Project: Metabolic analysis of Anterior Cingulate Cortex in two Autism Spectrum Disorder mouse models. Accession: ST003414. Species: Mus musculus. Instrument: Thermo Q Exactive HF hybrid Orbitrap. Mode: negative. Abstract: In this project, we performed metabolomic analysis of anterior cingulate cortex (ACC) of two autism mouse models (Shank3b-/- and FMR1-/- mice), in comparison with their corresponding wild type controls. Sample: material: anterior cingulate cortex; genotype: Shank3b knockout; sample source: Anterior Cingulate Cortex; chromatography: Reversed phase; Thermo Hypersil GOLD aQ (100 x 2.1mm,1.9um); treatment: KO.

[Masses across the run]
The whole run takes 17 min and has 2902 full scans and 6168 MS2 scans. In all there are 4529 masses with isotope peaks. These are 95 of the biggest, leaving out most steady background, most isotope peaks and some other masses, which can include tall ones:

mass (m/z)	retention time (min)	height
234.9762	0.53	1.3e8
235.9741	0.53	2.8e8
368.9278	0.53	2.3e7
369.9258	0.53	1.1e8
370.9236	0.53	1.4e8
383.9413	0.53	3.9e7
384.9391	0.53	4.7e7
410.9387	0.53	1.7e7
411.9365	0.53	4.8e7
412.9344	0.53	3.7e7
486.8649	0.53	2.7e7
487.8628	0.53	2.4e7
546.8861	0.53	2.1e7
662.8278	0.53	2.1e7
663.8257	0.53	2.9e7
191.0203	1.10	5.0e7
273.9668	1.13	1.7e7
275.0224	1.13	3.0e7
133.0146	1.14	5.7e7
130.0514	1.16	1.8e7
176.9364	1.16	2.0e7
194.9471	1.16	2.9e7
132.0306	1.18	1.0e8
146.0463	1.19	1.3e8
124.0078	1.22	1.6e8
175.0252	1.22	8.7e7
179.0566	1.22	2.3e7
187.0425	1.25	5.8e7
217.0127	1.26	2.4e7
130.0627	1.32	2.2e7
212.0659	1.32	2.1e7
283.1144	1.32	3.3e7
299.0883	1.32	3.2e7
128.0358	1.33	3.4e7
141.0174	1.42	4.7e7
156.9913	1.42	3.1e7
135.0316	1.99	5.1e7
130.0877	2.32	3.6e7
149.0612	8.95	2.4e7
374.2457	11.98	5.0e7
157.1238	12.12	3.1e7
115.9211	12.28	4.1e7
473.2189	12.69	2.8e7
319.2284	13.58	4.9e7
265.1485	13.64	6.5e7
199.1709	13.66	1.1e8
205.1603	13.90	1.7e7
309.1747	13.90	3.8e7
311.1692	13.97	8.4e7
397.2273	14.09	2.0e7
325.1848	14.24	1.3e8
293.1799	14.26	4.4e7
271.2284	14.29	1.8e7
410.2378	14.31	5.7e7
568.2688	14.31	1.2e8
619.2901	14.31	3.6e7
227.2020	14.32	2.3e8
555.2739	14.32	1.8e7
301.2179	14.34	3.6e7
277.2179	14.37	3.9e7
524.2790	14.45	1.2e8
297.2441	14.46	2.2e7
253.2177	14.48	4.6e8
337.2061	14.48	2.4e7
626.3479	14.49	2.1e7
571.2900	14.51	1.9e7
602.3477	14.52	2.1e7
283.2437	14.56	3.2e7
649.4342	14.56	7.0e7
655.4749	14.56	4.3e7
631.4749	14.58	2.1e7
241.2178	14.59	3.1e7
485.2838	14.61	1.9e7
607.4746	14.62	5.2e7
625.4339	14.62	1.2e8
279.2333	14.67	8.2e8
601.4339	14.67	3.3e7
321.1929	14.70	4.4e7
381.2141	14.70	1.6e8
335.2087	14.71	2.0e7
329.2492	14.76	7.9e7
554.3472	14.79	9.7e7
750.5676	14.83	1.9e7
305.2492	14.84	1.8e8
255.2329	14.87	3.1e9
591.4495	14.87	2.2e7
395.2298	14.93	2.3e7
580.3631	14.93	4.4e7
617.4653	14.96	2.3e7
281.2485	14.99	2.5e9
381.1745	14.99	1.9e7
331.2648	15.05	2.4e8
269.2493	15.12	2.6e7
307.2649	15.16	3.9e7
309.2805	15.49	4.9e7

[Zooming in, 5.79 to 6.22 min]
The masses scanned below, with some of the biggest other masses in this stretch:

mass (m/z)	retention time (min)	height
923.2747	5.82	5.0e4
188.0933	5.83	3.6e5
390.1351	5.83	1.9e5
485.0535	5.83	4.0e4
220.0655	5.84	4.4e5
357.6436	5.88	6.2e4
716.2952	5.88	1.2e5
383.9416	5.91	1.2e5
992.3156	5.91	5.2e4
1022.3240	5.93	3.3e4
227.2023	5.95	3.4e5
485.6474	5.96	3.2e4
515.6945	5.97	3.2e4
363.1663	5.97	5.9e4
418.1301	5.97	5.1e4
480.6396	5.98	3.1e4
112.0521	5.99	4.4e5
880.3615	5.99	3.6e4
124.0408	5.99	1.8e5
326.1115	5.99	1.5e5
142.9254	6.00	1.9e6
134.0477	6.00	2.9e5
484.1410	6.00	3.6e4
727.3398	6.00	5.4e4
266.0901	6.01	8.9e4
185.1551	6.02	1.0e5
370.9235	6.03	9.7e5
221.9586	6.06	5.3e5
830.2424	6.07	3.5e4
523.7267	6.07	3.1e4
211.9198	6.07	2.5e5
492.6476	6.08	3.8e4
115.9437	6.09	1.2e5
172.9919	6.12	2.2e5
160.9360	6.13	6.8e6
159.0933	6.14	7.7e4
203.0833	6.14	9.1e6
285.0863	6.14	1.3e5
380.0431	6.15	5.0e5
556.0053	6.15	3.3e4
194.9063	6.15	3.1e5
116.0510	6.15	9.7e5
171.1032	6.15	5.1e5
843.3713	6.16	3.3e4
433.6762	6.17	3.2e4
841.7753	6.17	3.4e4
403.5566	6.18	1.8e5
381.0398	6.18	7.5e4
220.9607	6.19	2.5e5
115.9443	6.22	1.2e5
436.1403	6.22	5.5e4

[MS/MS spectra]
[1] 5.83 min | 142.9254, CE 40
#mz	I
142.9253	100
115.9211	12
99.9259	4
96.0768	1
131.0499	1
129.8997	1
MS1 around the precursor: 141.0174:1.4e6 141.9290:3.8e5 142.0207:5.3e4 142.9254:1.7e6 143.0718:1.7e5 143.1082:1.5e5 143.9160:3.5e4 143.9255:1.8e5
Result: Tentative composition C3BrN2-. This scan alone may not settle the call.

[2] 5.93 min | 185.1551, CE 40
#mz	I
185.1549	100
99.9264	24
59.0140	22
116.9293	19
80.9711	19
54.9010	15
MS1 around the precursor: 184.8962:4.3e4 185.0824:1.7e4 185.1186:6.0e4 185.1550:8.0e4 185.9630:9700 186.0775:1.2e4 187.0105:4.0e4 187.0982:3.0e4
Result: Ion C11H21O2-, likely [M-H]- of C11H22O2; structure open. The spectrum may be mixed.

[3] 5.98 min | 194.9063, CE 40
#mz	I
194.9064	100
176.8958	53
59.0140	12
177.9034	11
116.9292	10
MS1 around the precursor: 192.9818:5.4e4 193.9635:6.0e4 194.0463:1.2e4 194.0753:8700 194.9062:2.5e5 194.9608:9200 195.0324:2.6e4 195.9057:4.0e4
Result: Likely inorganic or metal-containing ion.

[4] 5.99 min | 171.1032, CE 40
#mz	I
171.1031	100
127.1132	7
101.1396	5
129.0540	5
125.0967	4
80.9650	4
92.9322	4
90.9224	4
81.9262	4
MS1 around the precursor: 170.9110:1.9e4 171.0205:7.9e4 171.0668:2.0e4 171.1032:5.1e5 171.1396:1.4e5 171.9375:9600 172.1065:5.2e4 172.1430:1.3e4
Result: The ion is C9H15O3-.

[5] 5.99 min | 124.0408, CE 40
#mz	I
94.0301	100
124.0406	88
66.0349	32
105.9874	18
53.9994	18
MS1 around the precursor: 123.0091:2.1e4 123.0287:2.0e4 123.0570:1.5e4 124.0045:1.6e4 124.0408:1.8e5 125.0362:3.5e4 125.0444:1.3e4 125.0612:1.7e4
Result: Ion C6H6NO2-, likely [M-H]- of C6H7NO2; structure open.
Structure candidates for C6H7NO2 [M-H]-, most likely first:
0.11 5-(hydroxymethyl)-1H-pyrrole-2-carbaldehyde, O=Cc1ccc(CO)[nH]1
0.89 not listed
Peaks:
124.0406 = precursor
94.0301 = C5H4NO- loss of CH2O
66.0349 = C4H4N- loss of C2H2O2
53.9994 = C2NO- loss of C4H6O

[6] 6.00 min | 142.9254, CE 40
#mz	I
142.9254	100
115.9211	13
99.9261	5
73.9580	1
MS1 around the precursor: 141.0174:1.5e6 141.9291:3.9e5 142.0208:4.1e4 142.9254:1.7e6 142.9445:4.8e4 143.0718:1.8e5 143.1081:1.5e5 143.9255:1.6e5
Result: Tentative composition C3BrN2-. This scan alone may not settle the call.

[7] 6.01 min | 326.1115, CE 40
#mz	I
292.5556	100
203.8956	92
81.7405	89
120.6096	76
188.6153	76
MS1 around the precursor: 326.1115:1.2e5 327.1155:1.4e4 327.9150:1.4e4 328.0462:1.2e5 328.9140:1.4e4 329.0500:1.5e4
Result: Tentative composition C12H16N5O6-. Another ion of the same compound would help confirm this. Some main peaks are unassigned, so the spectrum may be mixed.

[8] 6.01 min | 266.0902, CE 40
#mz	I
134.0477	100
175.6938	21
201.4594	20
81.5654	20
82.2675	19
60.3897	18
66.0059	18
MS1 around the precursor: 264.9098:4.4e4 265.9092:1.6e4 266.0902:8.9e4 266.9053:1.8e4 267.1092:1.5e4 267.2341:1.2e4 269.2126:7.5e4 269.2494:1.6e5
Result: The ion is C10H12N5O4-. This scan alone may not settle the call. Some main peaks are unassigned, so the spectrum may be mixed.

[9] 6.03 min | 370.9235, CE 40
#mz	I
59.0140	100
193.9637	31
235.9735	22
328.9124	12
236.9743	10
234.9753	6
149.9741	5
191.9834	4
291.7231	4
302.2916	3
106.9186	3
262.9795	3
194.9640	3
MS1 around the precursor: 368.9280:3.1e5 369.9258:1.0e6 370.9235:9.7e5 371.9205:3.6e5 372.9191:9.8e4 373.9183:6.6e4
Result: Likely inorganic or metal-containing ion.

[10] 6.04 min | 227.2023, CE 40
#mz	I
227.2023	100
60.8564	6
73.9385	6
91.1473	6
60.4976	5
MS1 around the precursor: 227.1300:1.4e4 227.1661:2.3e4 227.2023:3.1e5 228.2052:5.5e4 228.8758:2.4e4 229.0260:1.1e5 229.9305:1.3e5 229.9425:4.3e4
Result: The ion is C14H27O2-. This scan alone may not settle the call.

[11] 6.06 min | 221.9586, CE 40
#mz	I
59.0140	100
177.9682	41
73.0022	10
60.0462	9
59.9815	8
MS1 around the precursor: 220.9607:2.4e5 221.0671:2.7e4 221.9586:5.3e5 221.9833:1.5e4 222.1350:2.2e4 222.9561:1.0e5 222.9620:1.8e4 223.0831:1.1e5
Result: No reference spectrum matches. No formula scored well. Neutral losses: CO2 to 177.9682.

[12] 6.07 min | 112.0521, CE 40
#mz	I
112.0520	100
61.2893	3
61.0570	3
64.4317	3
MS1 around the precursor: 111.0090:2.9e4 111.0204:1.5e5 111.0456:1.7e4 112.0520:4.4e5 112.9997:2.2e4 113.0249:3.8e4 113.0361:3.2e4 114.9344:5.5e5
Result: Tentative composition C4H6N3O-. This scan alone may not settle the call.

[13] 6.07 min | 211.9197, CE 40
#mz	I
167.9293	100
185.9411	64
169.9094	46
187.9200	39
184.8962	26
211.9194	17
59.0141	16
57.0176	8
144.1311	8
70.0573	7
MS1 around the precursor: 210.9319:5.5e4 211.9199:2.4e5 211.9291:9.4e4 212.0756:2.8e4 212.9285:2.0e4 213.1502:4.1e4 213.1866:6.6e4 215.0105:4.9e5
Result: Likely inorganic or metal-containing ion.

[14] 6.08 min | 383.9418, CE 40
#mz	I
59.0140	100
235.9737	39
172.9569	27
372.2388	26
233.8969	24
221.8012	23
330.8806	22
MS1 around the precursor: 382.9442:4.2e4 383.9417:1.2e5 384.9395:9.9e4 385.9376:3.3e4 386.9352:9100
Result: Likely inorganic or metal-containing ion.

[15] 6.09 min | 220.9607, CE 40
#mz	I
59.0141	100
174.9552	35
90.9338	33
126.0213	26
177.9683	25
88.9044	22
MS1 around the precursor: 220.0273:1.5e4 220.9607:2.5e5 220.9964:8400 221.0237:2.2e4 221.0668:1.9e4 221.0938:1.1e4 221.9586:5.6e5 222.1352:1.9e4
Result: Likely inorganic or metal-containing ion.

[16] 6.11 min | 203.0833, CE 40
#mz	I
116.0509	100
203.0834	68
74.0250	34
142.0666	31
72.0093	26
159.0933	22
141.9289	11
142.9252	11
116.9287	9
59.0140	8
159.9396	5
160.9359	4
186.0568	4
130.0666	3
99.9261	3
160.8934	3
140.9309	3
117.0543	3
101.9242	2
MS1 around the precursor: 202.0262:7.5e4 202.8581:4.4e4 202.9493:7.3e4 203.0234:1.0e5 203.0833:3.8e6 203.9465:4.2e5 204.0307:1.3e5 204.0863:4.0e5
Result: Putatively Tryptophan (C11H12N2O2, [M-H]-): NC(Cc1c[nH]c2ccccc12)C(=O)O. Class: Indoles and derivatives.
Peaks:
203.0834 = precursor
186.0568 = C11H8NO2- loss of NH3
159.0933 = C10H11N2- loss of CO2
142.0666 = C10H8N- loss of CH3NO2
130.0666 = C9H8N- loss of C2H3NO2
116.0509 = C8H6N- loss of C3H5NO2
74.0250 = C2H4NO2- glycinate
72.0093 = C2H2NO2- loss of C9H9N

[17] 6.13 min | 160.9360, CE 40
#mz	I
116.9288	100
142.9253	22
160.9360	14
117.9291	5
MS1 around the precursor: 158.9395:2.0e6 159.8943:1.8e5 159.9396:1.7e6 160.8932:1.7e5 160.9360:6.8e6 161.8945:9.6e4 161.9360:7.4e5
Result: Likely inorganic or metal-containing ion.

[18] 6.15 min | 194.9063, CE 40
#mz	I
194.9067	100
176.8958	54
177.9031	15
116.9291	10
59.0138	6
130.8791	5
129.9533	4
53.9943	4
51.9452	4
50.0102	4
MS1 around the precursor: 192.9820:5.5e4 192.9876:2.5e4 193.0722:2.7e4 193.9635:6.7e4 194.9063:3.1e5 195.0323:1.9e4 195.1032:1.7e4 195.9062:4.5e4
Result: Likely inorganic or metal-containing ion.

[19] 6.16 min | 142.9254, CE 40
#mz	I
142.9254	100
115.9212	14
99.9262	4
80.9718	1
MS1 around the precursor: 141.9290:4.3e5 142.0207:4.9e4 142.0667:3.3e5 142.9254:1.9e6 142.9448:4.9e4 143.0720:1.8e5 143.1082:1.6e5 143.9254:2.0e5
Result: Tentative composition C3BrN2-. This scan alone may not settle the call.

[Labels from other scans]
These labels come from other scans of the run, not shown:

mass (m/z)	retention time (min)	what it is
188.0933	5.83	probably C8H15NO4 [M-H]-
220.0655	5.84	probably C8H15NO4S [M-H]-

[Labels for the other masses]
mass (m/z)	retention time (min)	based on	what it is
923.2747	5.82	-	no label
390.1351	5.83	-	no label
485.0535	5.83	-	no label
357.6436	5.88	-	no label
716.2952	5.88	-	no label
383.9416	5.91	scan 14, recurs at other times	probably an inorganic or metal-containing ion (perhaps background, or a peak's tail)
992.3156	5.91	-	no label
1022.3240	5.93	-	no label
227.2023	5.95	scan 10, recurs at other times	probably C14H27O2- (perhaps background, or a peak's tail)
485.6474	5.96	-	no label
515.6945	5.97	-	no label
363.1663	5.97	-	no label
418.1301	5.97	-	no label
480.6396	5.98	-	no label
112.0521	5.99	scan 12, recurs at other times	tentatively C4H6N3O- (perhaps background, or a peak's tail)
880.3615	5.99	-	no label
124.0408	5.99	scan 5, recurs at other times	probably C6H7NO2 [M-H]- (perhaps background, or a peak's tail)
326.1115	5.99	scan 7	tentatively C12H16N5O6- (the spectrum may be mixed)
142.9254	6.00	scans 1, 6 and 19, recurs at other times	tentatively C3BrN2- (perhaps background, or a peak's tail)
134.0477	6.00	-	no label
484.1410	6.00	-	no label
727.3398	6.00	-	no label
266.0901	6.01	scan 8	probably C10H12N5O4- (the spectrum may be mixed)
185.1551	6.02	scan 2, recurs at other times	probably C11H22O2 [M-H]- (the spectrum may be mixed) (perhaps background, or a peak's tail)
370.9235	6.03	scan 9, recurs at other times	probably an inorganic or metal-containing ion (perhaps background, or a peak's tail)
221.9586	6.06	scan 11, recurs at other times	no label (perhaps background, or a peak's tail)
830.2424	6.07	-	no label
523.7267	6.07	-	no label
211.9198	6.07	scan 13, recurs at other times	probably an inorganic or metal-containing ion (perhaps background, or a peak's tail)
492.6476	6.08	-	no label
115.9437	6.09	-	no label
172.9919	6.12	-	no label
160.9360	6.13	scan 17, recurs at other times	probably an inorganic or metal-containing ion (perhaps background, or a peak's tail)
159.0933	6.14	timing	probably an in-source fragment of the molecule that gives 203.0833 (putatively Tryptophan)
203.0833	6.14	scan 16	putatively Tryptophan, C11H12N2O2 [M-H]-
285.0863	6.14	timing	probably [M-H+CH3COONa]- of the molecule that gives 203.0833 (putatively Tryptophan)
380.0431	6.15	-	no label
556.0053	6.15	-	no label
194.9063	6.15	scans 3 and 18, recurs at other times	probably an inorganic or metal-containing ion (perhaps background, or a peak's tail)
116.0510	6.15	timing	probably an in-source fragment of the molecule that gives 203.0833 (putatively Tryptophan)
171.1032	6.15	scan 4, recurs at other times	probably C9H15O3- (perhaps background, or a peak's tail)
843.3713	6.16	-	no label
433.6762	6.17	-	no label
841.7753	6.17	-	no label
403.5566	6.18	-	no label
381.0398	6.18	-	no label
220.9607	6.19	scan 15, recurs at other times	probably an inorganic or metal-containing ion (perhaps background, or a peak's tail)
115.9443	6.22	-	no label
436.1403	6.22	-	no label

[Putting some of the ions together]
- At 6.14 min, 4 masses probably come from one molecule, putatively Tryptophan (C11H12N2O2): 203.0833 [M-H]-, 285.0863 [M-H+CH3COONa]-, 116.0510 fragment and 159.0933 fragment.